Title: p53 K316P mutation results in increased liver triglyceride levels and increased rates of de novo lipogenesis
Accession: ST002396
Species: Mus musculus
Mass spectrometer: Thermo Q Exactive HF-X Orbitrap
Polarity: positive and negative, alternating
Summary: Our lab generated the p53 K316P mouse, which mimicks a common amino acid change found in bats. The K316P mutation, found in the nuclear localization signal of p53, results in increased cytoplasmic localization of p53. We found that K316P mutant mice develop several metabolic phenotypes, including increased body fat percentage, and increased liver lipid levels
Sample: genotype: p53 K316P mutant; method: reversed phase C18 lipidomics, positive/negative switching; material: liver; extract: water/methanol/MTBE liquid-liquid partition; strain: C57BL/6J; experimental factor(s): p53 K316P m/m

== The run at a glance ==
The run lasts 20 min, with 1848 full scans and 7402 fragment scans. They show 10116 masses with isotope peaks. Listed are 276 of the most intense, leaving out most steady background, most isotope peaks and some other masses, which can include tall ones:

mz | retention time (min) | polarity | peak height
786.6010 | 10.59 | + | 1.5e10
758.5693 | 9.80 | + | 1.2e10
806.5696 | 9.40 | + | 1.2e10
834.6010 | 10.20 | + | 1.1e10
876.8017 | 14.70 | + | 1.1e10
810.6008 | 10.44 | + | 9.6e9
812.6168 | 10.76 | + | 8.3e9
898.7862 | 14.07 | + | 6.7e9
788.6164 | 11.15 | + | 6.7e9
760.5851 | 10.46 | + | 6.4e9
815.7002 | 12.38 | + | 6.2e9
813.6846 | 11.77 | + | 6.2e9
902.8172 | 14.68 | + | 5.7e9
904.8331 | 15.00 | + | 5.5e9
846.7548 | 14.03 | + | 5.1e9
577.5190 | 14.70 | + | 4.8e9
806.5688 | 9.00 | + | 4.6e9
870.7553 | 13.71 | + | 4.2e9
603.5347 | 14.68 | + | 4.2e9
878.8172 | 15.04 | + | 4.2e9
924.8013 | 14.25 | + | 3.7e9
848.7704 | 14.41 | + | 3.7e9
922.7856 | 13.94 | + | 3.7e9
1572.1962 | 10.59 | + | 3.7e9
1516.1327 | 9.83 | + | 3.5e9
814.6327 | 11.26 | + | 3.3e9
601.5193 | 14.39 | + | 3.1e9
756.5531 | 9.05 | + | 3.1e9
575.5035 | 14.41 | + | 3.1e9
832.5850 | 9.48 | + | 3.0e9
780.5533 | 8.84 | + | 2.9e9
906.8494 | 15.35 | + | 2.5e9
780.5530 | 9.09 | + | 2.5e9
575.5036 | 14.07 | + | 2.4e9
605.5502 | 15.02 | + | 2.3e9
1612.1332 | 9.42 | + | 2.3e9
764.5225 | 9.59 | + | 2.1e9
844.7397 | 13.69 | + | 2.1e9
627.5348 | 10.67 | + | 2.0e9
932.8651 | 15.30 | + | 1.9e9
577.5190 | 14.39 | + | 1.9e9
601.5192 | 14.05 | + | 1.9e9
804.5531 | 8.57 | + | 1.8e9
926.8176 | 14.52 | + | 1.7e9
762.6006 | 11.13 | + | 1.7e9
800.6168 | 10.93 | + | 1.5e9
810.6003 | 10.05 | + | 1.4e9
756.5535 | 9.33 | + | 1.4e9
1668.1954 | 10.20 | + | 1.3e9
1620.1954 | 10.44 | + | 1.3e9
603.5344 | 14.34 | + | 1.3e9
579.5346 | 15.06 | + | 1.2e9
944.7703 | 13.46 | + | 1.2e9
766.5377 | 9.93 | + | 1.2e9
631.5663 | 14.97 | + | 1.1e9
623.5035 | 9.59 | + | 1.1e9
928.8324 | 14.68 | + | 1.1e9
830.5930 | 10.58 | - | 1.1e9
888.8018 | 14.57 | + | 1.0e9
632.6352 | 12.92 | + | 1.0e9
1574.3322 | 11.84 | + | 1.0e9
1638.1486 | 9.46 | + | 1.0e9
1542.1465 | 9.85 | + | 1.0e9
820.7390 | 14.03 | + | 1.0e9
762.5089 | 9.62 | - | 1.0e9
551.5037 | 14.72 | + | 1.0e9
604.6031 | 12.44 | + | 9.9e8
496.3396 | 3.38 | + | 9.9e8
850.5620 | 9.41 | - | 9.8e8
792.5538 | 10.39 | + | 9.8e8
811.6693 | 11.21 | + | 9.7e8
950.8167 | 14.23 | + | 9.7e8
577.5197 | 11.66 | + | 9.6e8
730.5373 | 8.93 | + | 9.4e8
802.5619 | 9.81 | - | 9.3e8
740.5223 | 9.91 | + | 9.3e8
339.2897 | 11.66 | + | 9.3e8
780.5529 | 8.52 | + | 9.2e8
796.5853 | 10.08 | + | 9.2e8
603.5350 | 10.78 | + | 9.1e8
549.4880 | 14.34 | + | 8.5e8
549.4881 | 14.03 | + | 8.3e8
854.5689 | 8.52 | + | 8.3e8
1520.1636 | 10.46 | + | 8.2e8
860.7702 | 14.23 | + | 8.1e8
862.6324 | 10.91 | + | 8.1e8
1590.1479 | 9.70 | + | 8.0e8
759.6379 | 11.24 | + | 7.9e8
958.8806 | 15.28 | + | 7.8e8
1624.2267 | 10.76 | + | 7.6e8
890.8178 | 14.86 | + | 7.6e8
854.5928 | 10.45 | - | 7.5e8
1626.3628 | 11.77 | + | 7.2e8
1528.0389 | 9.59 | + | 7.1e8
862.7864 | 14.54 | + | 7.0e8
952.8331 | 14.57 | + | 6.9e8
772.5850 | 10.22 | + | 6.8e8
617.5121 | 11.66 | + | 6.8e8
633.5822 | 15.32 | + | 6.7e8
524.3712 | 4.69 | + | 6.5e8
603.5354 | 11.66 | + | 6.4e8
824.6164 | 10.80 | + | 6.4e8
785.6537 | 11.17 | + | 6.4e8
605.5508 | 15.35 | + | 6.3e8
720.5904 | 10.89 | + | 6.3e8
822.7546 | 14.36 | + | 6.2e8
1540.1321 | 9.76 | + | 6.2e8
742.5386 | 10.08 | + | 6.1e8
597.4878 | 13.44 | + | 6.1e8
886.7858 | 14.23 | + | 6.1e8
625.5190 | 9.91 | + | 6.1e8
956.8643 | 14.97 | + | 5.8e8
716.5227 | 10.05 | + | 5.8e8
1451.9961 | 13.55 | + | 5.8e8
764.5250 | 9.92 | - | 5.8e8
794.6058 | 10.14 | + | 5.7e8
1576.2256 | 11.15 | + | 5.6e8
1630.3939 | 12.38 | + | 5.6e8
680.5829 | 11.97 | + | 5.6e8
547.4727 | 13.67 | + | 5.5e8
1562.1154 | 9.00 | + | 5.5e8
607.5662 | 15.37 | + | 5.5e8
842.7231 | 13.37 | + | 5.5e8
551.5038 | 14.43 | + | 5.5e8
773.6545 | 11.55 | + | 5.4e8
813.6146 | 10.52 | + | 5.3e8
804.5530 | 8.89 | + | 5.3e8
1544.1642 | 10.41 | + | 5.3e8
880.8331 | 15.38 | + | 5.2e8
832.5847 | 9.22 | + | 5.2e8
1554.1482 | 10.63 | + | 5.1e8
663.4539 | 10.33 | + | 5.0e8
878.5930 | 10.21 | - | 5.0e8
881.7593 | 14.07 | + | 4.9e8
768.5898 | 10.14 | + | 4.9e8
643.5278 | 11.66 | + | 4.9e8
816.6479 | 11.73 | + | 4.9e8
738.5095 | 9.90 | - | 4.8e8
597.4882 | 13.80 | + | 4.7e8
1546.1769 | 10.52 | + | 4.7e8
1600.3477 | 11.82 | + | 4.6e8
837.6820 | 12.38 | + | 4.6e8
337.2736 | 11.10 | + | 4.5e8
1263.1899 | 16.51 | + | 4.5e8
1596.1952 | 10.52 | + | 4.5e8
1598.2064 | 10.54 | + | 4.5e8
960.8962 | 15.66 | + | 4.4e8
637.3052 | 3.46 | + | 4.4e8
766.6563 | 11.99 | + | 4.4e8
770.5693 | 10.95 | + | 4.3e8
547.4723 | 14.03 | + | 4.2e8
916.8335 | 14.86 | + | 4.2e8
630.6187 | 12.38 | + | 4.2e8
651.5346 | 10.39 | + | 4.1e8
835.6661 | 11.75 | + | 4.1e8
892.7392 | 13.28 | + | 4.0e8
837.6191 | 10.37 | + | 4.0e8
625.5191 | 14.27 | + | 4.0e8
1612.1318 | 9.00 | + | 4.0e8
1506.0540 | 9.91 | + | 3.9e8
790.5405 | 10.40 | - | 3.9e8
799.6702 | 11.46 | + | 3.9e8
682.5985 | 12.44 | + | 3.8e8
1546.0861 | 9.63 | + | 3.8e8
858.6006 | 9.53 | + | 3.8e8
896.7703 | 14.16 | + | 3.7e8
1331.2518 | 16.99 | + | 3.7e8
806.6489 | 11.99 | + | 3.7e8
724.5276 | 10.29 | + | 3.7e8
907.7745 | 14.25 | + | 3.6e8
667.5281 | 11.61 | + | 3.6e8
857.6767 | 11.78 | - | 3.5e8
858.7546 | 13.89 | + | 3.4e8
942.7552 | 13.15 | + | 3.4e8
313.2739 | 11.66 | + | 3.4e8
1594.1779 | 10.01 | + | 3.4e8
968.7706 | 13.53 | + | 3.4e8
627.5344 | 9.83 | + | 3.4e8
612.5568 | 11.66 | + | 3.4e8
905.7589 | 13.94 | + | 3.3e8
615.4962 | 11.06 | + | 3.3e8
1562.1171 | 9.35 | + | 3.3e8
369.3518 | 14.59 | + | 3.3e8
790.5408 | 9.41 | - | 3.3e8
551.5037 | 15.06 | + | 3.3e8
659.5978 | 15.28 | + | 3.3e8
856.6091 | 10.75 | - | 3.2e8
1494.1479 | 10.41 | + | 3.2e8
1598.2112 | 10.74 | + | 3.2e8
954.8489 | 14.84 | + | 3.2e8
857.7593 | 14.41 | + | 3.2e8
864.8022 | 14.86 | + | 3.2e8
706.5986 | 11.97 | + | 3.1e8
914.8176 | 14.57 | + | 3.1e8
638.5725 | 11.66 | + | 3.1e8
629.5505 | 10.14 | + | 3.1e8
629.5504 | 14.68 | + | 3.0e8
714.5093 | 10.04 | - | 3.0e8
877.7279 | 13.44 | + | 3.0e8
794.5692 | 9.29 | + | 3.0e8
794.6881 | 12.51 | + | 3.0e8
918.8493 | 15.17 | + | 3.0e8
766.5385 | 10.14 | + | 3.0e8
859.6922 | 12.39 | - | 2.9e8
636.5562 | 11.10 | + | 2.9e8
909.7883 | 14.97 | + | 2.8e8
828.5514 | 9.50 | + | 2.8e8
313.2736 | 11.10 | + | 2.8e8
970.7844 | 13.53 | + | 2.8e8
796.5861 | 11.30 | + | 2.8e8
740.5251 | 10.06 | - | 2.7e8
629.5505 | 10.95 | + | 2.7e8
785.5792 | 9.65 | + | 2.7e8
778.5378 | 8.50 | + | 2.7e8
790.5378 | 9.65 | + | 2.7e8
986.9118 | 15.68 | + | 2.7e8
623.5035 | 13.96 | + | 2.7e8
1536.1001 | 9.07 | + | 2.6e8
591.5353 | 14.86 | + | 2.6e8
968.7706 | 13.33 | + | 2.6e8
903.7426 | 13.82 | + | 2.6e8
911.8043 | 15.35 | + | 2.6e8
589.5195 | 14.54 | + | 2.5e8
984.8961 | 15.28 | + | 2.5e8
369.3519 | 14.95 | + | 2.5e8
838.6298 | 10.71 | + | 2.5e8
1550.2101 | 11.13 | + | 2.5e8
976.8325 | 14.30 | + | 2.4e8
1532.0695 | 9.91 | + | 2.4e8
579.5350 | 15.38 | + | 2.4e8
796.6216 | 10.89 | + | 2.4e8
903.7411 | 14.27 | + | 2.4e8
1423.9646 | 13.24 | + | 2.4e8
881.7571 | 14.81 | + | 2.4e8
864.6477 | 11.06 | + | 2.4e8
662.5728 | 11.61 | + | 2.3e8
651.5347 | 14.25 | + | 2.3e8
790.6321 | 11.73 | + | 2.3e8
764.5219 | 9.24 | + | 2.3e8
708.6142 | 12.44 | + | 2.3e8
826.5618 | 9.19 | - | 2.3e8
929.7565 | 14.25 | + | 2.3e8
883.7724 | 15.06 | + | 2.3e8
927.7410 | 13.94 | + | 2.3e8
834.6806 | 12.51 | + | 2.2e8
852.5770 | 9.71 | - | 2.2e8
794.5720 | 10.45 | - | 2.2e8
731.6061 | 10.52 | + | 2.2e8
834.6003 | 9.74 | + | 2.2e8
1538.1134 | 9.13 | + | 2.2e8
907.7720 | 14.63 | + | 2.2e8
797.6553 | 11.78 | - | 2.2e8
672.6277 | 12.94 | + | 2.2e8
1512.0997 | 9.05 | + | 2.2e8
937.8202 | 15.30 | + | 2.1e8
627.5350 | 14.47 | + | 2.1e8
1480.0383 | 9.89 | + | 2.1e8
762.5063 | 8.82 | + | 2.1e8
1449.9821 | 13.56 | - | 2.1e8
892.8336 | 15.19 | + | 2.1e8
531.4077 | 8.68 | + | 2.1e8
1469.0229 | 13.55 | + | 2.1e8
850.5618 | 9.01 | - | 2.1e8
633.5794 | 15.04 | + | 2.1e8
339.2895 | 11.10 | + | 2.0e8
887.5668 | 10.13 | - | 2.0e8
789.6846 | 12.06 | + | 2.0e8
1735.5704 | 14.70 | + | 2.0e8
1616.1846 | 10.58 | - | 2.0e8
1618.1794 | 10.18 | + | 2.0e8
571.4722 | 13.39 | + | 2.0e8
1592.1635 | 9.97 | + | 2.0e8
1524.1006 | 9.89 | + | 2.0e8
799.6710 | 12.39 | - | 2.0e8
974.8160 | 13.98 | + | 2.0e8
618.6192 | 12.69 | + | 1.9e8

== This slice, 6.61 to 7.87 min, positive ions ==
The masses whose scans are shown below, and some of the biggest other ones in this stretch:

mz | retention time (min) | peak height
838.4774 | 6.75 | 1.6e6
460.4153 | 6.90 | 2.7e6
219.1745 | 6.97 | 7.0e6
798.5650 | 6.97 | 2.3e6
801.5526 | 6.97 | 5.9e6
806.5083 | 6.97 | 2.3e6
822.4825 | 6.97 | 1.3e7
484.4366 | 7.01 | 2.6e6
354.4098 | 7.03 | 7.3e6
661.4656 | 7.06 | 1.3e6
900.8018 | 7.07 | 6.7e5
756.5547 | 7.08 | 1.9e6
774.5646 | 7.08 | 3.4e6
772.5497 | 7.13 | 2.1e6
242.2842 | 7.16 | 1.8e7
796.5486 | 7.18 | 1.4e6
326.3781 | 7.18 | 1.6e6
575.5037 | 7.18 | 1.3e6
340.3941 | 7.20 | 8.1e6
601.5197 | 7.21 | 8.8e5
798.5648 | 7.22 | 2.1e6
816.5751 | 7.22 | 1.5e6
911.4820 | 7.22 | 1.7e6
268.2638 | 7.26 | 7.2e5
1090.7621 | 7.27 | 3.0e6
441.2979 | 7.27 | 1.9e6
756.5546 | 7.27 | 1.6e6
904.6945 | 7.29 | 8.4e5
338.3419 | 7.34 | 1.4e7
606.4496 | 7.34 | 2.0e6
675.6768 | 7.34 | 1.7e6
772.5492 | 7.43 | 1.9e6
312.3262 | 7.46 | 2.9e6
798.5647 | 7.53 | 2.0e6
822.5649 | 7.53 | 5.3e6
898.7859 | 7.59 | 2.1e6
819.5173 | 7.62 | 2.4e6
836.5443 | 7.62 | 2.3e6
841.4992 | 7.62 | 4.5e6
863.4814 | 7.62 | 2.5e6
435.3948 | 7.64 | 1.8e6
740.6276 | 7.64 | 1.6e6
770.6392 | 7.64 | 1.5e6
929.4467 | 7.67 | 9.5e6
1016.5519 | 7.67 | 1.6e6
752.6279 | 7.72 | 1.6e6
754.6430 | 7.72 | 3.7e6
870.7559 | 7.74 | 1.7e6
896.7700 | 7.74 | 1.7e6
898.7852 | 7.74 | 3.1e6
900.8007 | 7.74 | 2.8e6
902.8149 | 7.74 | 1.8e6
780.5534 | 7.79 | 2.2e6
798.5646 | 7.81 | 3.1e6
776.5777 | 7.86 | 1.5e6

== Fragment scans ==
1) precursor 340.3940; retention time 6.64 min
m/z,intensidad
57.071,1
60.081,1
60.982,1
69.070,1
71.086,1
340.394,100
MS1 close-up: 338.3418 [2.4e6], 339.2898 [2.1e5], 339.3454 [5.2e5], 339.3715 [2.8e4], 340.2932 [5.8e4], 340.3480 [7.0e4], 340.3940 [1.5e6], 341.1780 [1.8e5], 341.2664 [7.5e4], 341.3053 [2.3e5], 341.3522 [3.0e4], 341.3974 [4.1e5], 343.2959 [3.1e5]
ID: Ion formula C23H50N+; adduct and structure open. Confidence 0.93.
Peak assignments: 57.071 C4H9+; 60.081 C3H10N+; 69.070 C5H9+; 71.086 C5H11+; 340.394 precursor

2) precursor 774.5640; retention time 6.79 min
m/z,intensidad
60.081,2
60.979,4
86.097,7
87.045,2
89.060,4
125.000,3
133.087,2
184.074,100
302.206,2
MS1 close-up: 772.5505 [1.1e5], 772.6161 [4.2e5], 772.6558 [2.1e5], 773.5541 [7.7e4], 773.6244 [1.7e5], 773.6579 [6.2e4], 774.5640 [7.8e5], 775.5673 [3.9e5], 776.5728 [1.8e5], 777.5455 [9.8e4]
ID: Likely the lipid PC 34:2;O (C42H80NO9P, [M+H]+). Confidence 0.85.
Peak assignments: 86.097 C5H12N+; 184.074 C5H15NO4P+

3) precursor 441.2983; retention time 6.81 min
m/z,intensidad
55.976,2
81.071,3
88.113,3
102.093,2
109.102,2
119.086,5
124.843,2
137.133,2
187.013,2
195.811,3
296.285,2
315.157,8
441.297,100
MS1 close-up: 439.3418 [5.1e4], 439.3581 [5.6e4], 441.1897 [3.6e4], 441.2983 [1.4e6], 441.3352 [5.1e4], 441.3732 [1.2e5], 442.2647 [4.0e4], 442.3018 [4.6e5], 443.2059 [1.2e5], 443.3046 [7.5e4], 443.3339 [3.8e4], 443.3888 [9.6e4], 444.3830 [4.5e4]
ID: Tentative composition C26H42NaO4+. Confidence 0.80. Likely class: Benzene and substituted derivatives. This scan alone may not settle the call.
Peak assignments: 81.071 C6H9+; 109.102 C8H13+; 119.086 C9H11+; 137.133 C10H17+; 315.157 C17H24NaO4+ (loss of C9H18); 441.297 precursor

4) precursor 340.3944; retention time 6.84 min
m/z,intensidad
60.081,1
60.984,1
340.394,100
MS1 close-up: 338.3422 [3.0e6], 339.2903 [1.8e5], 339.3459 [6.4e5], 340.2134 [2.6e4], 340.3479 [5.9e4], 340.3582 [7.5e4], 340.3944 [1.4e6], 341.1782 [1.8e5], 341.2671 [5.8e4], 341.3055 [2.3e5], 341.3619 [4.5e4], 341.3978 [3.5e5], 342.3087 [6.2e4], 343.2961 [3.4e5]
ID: Tentative composition C23H50N+.

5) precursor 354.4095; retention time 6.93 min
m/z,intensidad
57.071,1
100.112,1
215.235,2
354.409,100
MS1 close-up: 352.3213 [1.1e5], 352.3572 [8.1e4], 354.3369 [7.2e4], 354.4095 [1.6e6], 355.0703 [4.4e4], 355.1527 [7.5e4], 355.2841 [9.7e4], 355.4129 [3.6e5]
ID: Tentative composition C24H52N+.

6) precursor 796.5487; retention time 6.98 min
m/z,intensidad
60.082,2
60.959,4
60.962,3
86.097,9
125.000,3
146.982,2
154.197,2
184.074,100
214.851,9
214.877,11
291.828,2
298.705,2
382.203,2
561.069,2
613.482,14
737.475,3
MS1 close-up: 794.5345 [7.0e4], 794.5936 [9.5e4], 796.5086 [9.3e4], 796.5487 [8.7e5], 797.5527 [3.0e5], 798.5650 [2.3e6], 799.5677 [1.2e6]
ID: Elutes with scan 2, and the two masses fit one molecule, C42H80NO9P, as [M+H]+ there and [M+Na]+ here. That would make the ion C42H80NNaO9P+.
Peak assignments: 86.097 C5H12N+

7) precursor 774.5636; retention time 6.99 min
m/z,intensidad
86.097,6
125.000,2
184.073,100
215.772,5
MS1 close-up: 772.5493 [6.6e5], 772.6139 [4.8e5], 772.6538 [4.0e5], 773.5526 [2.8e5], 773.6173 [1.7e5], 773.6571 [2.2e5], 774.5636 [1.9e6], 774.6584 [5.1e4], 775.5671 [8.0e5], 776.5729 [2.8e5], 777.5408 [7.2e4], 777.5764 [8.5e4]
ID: Likely the lipid PC 34:2;O (C42H80NO9P, [M+H]+). Confidence 0.86.
Peak assignments: 86.097 C5H12N+; 184.073 C5H15NO4P+

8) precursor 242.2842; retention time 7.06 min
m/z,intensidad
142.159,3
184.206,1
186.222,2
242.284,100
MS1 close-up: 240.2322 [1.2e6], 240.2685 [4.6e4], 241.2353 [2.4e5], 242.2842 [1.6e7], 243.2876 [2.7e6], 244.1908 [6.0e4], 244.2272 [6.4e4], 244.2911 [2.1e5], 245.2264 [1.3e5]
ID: Likely Tetrabutylammonium, CCCC[N+](CCCC)(CCCC)CCCC or a close isomer (C16H36N, [M]+). Confidence 0.88. Likely class: Organonitrogen compounds.
Structure candidates for C16H36N [M]+, most likely first: Tetrabutylammonium, CCCC[N+](CCCC)(CCCC)CCCC 0.48; other 0.52
Peak assignments: 142.159 C9H20N+ (loss of C7H16); 184.206 C12H26N+ (loss of C4H10); 186.222 C12H28N+ (loss of C4H8); 242.284 precursor

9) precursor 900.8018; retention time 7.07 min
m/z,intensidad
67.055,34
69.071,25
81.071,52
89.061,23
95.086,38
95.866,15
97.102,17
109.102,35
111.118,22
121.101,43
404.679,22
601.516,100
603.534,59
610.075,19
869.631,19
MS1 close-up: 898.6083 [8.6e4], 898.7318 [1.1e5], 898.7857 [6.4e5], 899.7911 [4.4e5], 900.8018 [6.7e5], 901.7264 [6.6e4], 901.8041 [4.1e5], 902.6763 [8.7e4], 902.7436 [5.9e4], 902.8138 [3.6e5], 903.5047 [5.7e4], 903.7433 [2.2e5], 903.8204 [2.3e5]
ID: Ion formula C57H106NO6+; adduct and structure open. Confidence 1.00. Likely class: Glycerolipids.
Peak assignments: 67.055 C5H7+; 69.071 C5H9+; 81.071 C6H9+; 95.086 C7H11+; 97.102 C7H13+; 109.102 C8H13+; 111.118 C8H15+; 121.101 C9H13+

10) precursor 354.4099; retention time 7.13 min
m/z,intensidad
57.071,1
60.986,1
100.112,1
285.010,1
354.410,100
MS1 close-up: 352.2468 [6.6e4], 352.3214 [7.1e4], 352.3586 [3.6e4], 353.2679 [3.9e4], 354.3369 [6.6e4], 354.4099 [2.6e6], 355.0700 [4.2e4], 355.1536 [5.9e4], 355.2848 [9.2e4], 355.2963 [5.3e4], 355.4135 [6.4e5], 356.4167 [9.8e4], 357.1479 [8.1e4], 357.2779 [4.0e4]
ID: Ion formula C24H52N+; adduct and structure open. Confidence 0.92. Likely class: Organonitrogen compounds.
Peak assignments: 57.071 C4H9+; 100.112 C6H14N+; 354.410 precursor

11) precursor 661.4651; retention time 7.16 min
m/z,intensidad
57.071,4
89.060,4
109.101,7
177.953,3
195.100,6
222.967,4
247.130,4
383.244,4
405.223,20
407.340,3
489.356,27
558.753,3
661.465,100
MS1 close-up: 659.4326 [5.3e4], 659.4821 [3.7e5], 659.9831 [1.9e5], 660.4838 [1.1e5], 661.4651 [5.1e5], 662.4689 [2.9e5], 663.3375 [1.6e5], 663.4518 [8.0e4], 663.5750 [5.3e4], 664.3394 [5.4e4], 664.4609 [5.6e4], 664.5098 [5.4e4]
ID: Tentative composition C37H66NaO8+.
Peak assignments: 57.071 C4H9+; 109.101 C8H13+; 195.100 C9H16NaO3+; 247.130 C13H20NaO3+; 383.244 C21H35O6+; 407.340 C22H47O6+; 489.356 C28H50NaO5+ (loss of C9H16O3); 661.465 precursor

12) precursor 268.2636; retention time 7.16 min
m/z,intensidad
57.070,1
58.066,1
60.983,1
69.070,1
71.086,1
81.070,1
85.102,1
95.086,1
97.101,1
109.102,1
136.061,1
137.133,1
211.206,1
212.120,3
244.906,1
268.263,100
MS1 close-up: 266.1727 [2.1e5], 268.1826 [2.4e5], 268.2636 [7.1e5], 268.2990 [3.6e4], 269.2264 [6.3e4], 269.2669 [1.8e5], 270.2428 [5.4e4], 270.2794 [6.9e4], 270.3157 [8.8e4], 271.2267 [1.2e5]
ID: Ion formula C17H34NO+; adduct and structure open. Confidence 1.00.
Peak assignments: 57.070 C4H9+; 58.066 C3H8N+; 69.070 C5H9+ (loss of C12H25NO); 71.086 C5H11+ (loss of C12H23NO); 81.070 C6H9+ (loss of C11H25NO); 85.102 C6H13+ (loss of C11H21NO); 95.086 C7H11+ (loss of C10H23NO); 97.101 C7H13+ (loss of C10H21NO); 109.102 C8H13+ (loss of C9H21NO); 137.133 C10H17+ (loss of C7H17NO); 211.206 C14H27O+ (loss of C3H7N); 268.263 precursor

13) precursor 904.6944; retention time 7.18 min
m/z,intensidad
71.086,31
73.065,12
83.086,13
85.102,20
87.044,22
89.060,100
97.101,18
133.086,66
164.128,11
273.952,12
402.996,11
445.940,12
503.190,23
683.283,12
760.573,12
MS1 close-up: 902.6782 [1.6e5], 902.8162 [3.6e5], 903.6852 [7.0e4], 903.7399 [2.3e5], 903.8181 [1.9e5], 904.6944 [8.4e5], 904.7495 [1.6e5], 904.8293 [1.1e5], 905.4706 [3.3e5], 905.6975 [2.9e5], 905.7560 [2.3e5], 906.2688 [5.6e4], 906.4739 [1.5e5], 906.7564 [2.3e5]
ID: Ion C46H98NO15+, likely [M+NH4]+ of C46H94O15; structure open. Confidence 0.91. Likely class: Organooxygen compounds.
Structure candidates for C46H94O15 [M+NH4]+, most likely first: CCCCCCCCCCCCCCCCCCOCCOCCOCCOCCOCCOCCOCCOCCOCCOCCOCCOCCOCCOCCO 0.49; other 0.51
Peak assignments: 71.086 C5H11+; 73.065 C4H9O+; 83.086 C6H11+; 85.102 C6H13+; 87.044 C4H7O2+; 89.060 C4H9O2+; 97.101 C7H13+; 133.086 C6H13O3+; 164.128 C7H18NO3+

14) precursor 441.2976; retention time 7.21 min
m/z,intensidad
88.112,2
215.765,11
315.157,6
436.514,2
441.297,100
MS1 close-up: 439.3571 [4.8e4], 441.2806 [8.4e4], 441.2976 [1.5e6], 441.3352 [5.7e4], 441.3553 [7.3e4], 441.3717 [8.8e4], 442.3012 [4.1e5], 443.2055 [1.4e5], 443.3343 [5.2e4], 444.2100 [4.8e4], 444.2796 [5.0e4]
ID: Ion formula C26H42NaO4+; adduct and structure open.

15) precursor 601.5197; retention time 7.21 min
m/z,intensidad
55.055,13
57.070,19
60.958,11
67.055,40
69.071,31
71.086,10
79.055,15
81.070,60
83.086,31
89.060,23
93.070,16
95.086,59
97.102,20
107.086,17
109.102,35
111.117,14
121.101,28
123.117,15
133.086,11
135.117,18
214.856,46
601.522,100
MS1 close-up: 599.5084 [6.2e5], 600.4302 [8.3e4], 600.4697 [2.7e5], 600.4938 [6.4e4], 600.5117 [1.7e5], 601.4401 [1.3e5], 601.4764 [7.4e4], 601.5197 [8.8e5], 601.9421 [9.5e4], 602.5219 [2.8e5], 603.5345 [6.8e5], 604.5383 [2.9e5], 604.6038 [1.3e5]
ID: Tentative composition C39H69O4+.
Peak assignments: 55.055 C4H7+; 57.070 C4H9+; 67.055 C5H7+; 69.071 C5H9+; 71.086 C5H11+; 79.055 C6H7+; 81.070 C6H9+; 83.086 C6H11+; 93.070 C7H9+; 95.086 C7H11+; 97.102 C7H13+; 107.086 C8H11+; 109.102 C8H13+; 111.117 C8H15+; 121.101 C9H13+; 123.117 C9H15+; 135.117 C10H15+; 601.522 precursor

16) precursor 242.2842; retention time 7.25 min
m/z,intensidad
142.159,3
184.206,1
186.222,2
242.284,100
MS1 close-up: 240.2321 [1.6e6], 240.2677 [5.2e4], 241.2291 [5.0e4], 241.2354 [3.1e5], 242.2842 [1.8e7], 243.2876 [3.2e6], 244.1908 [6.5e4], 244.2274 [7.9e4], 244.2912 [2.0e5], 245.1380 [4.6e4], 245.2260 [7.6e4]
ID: Likely Tetrabutylammonium, CCCC[N+](CCCC)(CCCC)CCCC or a close isomer (C16H36N, [M]+). Confidence 0.88. Likely class: Organonitrogen compounds.
Structure candidates for C16H36N [M]+, most likely first: Tetrabutylammonium, CCCC[N+](CCCC)(CCCC)CCCC 0.48; other 0.52
Peak assignments: 142.159 C9H20N+ (loss of C7H16); 184.206 C12H26N+ (loss of C4H10); 186.222 C12H28N+ (loss of C4H8); 242.284 precursor

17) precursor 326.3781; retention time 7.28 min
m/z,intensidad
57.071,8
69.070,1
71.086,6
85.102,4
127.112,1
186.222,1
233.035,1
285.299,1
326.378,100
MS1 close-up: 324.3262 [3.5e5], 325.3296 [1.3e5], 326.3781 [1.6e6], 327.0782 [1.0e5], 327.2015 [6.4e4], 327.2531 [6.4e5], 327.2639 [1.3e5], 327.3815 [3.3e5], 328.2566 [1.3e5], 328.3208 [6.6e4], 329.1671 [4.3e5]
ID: Ion formula C22H48N+; adduct and structure open. Confidence 0.99. Likely class: Organonitrogen compounds.
Peak assignments: 57.071 C4H9+; 69.070 C5H9+; 71.086 C5H11+; 85.102 C6H13+; 186.222 C12H28N+ (loss of C10H20); 326.378 precursor

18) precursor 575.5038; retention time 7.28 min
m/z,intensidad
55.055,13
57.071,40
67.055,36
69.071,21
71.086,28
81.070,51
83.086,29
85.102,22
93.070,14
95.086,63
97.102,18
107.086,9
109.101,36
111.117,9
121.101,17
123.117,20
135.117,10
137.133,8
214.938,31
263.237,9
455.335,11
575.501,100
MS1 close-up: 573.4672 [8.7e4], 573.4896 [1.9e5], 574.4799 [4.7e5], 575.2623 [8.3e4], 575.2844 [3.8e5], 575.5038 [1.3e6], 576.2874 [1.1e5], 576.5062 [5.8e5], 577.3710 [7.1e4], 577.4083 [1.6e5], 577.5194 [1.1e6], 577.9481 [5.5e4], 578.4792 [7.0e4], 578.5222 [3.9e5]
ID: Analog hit: DG 34:1 | [M+H-H2O]+ | delta -2.0157 | -H2. Ion formula C37H67O4+. The scaffold is a hypothesis.
Peak assignments: 55.055 C4H7+; 57.071 C4H9+; 67.055 C5H7+; 69.071 C5H9+; 71.086 C5H11+; 81.070 C6H9+; 83.086 C6H11+; 85.102 C6H13+; 93.070 C7H9+; 95.086 C7H11+; 97.102 C7H13+; 107.086 C8H11+; 109.101 C8H13+; 111.117 C8H15+; 121.101 C9H13+; 123.117 C9H15+; 135.117 C10H15+; 137.133 C10H17+; 263.237 C18H31O+; 575.501 precursor

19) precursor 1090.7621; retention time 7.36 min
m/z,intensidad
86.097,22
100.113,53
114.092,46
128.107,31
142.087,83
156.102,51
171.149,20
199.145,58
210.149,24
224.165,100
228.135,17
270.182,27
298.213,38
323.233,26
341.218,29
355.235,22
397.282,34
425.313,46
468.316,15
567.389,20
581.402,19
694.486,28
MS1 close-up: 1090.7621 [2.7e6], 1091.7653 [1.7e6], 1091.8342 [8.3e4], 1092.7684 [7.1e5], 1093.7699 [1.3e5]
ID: Ion C55H100N11O11+, likely [M+H]+ of C55H99N11O11; structure open. Confidence 0.78.
Structure candidates for C55H99N11O11 [M+H]+, most likely first: CCC1NC(=O)CN(C)C(=O)C(C(C)C)N(C)C(=O)C(CC(C)C)N(C)C(=O)C(CC(C)C)N(C)C(=O)C(C)NC(=O)C(C)NC(=O)C(CC(C)C)N(C)C(=O)C(C(C)C)NC(=O)C(CC(C)C)N(C)C(=O)CN(C)C1=O 0.17; other 0.83
Peak assignments: 86.097 C5H12N+; 100.113 C6H14N+; 114.092 C6H12NO+; 128.107 C7H14NO+; 142.087 C7H12NO2+; 156.102 C8H14NO2+; 171.149 C9H19N2O+; 199.145 C10H19N2O2+; 210.149 C12H20NO2+; 224.165 C13H22NO2+; 228.135 C10H18N3O3+; 270.182 C13H24N3O3+; 298.213 C15H28N3O3+; 323.233 C18H31N2O3+; 468.316 C18H42N7O7+

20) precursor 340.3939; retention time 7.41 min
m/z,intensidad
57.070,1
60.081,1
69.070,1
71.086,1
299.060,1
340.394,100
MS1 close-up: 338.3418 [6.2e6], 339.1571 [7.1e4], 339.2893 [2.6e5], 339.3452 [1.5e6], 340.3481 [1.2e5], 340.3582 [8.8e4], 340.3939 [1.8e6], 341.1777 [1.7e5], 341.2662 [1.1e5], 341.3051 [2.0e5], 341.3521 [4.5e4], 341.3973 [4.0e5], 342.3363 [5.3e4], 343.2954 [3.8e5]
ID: Tentative composition C23H50N+. Confidence 0.65.
Peak assignments: 57.070 C4H9+; 60.081 C3H10N+; 69.070 C5H9+; 71.086 C5H11+; 340.394 precursor

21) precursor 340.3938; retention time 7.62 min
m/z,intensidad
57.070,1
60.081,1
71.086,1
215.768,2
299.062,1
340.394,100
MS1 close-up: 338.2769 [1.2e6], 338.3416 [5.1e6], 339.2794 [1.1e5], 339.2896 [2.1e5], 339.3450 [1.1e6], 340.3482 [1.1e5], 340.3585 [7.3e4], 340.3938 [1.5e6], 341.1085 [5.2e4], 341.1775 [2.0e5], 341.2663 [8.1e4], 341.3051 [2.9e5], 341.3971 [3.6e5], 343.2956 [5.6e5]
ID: Tentative composition C23H50N+.

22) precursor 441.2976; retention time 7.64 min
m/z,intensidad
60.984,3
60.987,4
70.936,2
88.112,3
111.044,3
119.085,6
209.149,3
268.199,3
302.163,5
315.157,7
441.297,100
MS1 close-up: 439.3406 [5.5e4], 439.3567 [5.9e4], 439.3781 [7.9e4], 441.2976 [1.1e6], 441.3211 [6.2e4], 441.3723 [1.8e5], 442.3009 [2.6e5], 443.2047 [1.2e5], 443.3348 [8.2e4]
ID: Tentative composition C26H42NaO4+.

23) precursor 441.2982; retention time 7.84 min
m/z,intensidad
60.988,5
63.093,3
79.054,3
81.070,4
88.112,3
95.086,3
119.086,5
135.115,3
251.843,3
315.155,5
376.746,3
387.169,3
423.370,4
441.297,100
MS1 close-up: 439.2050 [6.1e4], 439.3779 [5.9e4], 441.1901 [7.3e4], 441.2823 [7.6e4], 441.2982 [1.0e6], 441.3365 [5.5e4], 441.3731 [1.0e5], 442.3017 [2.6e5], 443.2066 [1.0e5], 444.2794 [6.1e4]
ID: Ion formula C26H42NaO4+; adduct and structure open. This scan alone may not settle the call.

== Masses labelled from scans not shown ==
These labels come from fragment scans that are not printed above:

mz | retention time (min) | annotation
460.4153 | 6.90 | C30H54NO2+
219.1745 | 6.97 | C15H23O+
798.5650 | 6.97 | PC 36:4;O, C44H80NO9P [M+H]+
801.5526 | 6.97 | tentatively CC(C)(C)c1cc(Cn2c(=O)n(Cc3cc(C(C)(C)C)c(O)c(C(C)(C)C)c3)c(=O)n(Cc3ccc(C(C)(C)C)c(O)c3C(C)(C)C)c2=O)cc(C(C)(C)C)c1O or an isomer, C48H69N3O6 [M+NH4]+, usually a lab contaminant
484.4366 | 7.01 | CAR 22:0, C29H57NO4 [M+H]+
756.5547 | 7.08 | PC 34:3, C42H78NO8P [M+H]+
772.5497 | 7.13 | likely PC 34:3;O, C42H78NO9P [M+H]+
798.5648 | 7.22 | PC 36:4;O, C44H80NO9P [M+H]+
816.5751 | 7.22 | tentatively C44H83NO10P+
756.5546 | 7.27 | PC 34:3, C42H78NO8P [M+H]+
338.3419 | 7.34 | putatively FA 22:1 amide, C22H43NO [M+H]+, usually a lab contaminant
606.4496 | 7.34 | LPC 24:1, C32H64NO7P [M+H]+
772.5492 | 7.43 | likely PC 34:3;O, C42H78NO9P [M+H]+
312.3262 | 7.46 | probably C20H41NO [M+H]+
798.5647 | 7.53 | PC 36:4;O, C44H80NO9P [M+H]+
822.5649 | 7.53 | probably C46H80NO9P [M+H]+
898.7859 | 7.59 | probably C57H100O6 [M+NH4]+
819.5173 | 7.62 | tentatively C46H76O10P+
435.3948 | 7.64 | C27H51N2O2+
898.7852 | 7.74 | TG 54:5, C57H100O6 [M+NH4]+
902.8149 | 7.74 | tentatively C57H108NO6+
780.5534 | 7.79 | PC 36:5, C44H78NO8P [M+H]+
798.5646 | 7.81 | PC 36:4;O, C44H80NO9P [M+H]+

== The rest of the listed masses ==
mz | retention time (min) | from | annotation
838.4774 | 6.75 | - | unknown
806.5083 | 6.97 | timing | probably [M+Na]+ of the molecule that gives 801.5526 (C48H69N3O6), usually a lab contaminant
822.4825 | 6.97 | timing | probably [M+K]+ of the molecule that gives 801.5526 (C48H69N3O6), usually a lab contaminant
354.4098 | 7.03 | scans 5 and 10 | tentatively C24H52N+
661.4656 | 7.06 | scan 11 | tentatively C37H66NaO8+
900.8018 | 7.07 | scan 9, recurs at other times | C57H106NO6+ (perhaps background, or a peak's tail)
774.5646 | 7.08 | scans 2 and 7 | likely PC 34:2;O, C42H80NO9P [M+H]+
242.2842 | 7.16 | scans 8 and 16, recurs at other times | likely Tetrabutylammonium or an isomer, C16H36N [M]+, usually a lab contaminant (perhaps background, or a peak's tail)
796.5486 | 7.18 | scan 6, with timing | probably [M+Na]+ of the molecule that gives 774.5646 (likely PC 34:2;O)
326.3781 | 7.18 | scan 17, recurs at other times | C22H48N+ (perhaps background, or a peak's tail)
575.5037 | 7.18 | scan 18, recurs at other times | C37H67O4+ (perhaps background, or a peak's tail)
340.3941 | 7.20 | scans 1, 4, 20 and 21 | C23H50N+
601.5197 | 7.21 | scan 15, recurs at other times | tentatively C39H69O4+ (perhaps background, or a peak's tail)
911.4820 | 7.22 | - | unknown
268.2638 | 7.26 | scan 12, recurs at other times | C17H34NO+ (perhaps background, or a peak's tail)
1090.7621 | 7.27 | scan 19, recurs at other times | probably C55H99N11O11 [M+H]+ (perhaps background, or a peak's tail)
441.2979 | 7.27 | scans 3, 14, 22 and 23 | tentatively C26H42NaO4+
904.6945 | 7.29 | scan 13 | probably C46H94O15 [M+NH4]+
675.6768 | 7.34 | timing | probably [2M+H]+ of the molecule that gives 338.3419 (putatively FA 22:1 amide), usually a lab contaminant
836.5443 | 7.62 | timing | probably [M+NH4]+ of the molecule that gives 819.5173 (tentatively C46H75O10P)
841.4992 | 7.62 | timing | probably [M+Na]+ of the molecule that gives 819.5173 (tentatively C46H75O10P)
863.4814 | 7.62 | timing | probably [M+2Na-H]+ of the molecule that gives 819.5173 (tentatively C46H75O10P)
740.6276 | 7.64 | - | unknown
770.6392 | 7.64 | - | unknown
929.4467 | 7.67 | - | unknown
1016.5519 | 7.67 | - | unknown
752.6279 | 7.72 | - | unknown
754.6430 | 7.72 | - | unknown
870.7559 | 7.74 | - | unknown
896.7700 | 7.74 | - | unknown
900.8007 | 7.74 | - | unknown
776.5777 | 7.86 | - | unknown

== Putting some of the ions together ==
- At 6.97 min, 3 masses probably come from one molecule, tentatively CC(C)(C)c1cc(Cn2c(=O)n(Cc3cc(C(C)(C)C)c(O)c(C(C)(C)C)c3)c(=O)n(Cc3ccc(C(C)(C)C)c(O)c3C(C)(C)C)c2=O)cc(C(C)(C)C)c1O or an isomer (C48H69N3O6), usually a lab contaminant: 801.5526 [M+NH4]+, 806.5083 [M+Na]+ and 822.4825 [M+K]+.
- At 7.08 min, 2 masses probably come from one molecule, likely PC 34:2;O (C42H80NO9P): 774.5646 [M+H]+ and 796.5486 [M+Na]+.
- At 7.34 min, 2 masses probably come from one molecule, putatively FA 22:1 amide (C22H43NO), usually a lab contaminant: 338.3419 [M+H]+ and 675.6768 [2M+H]+.
- At 7.62 min, 4 masses probably come from one molecule, C46H75O10P: 819.5173 [M+H]+, 841.4992 [M+Na]+, 836.5443 [M+NH4]+ and 863.4814 [M+2Na-H]+.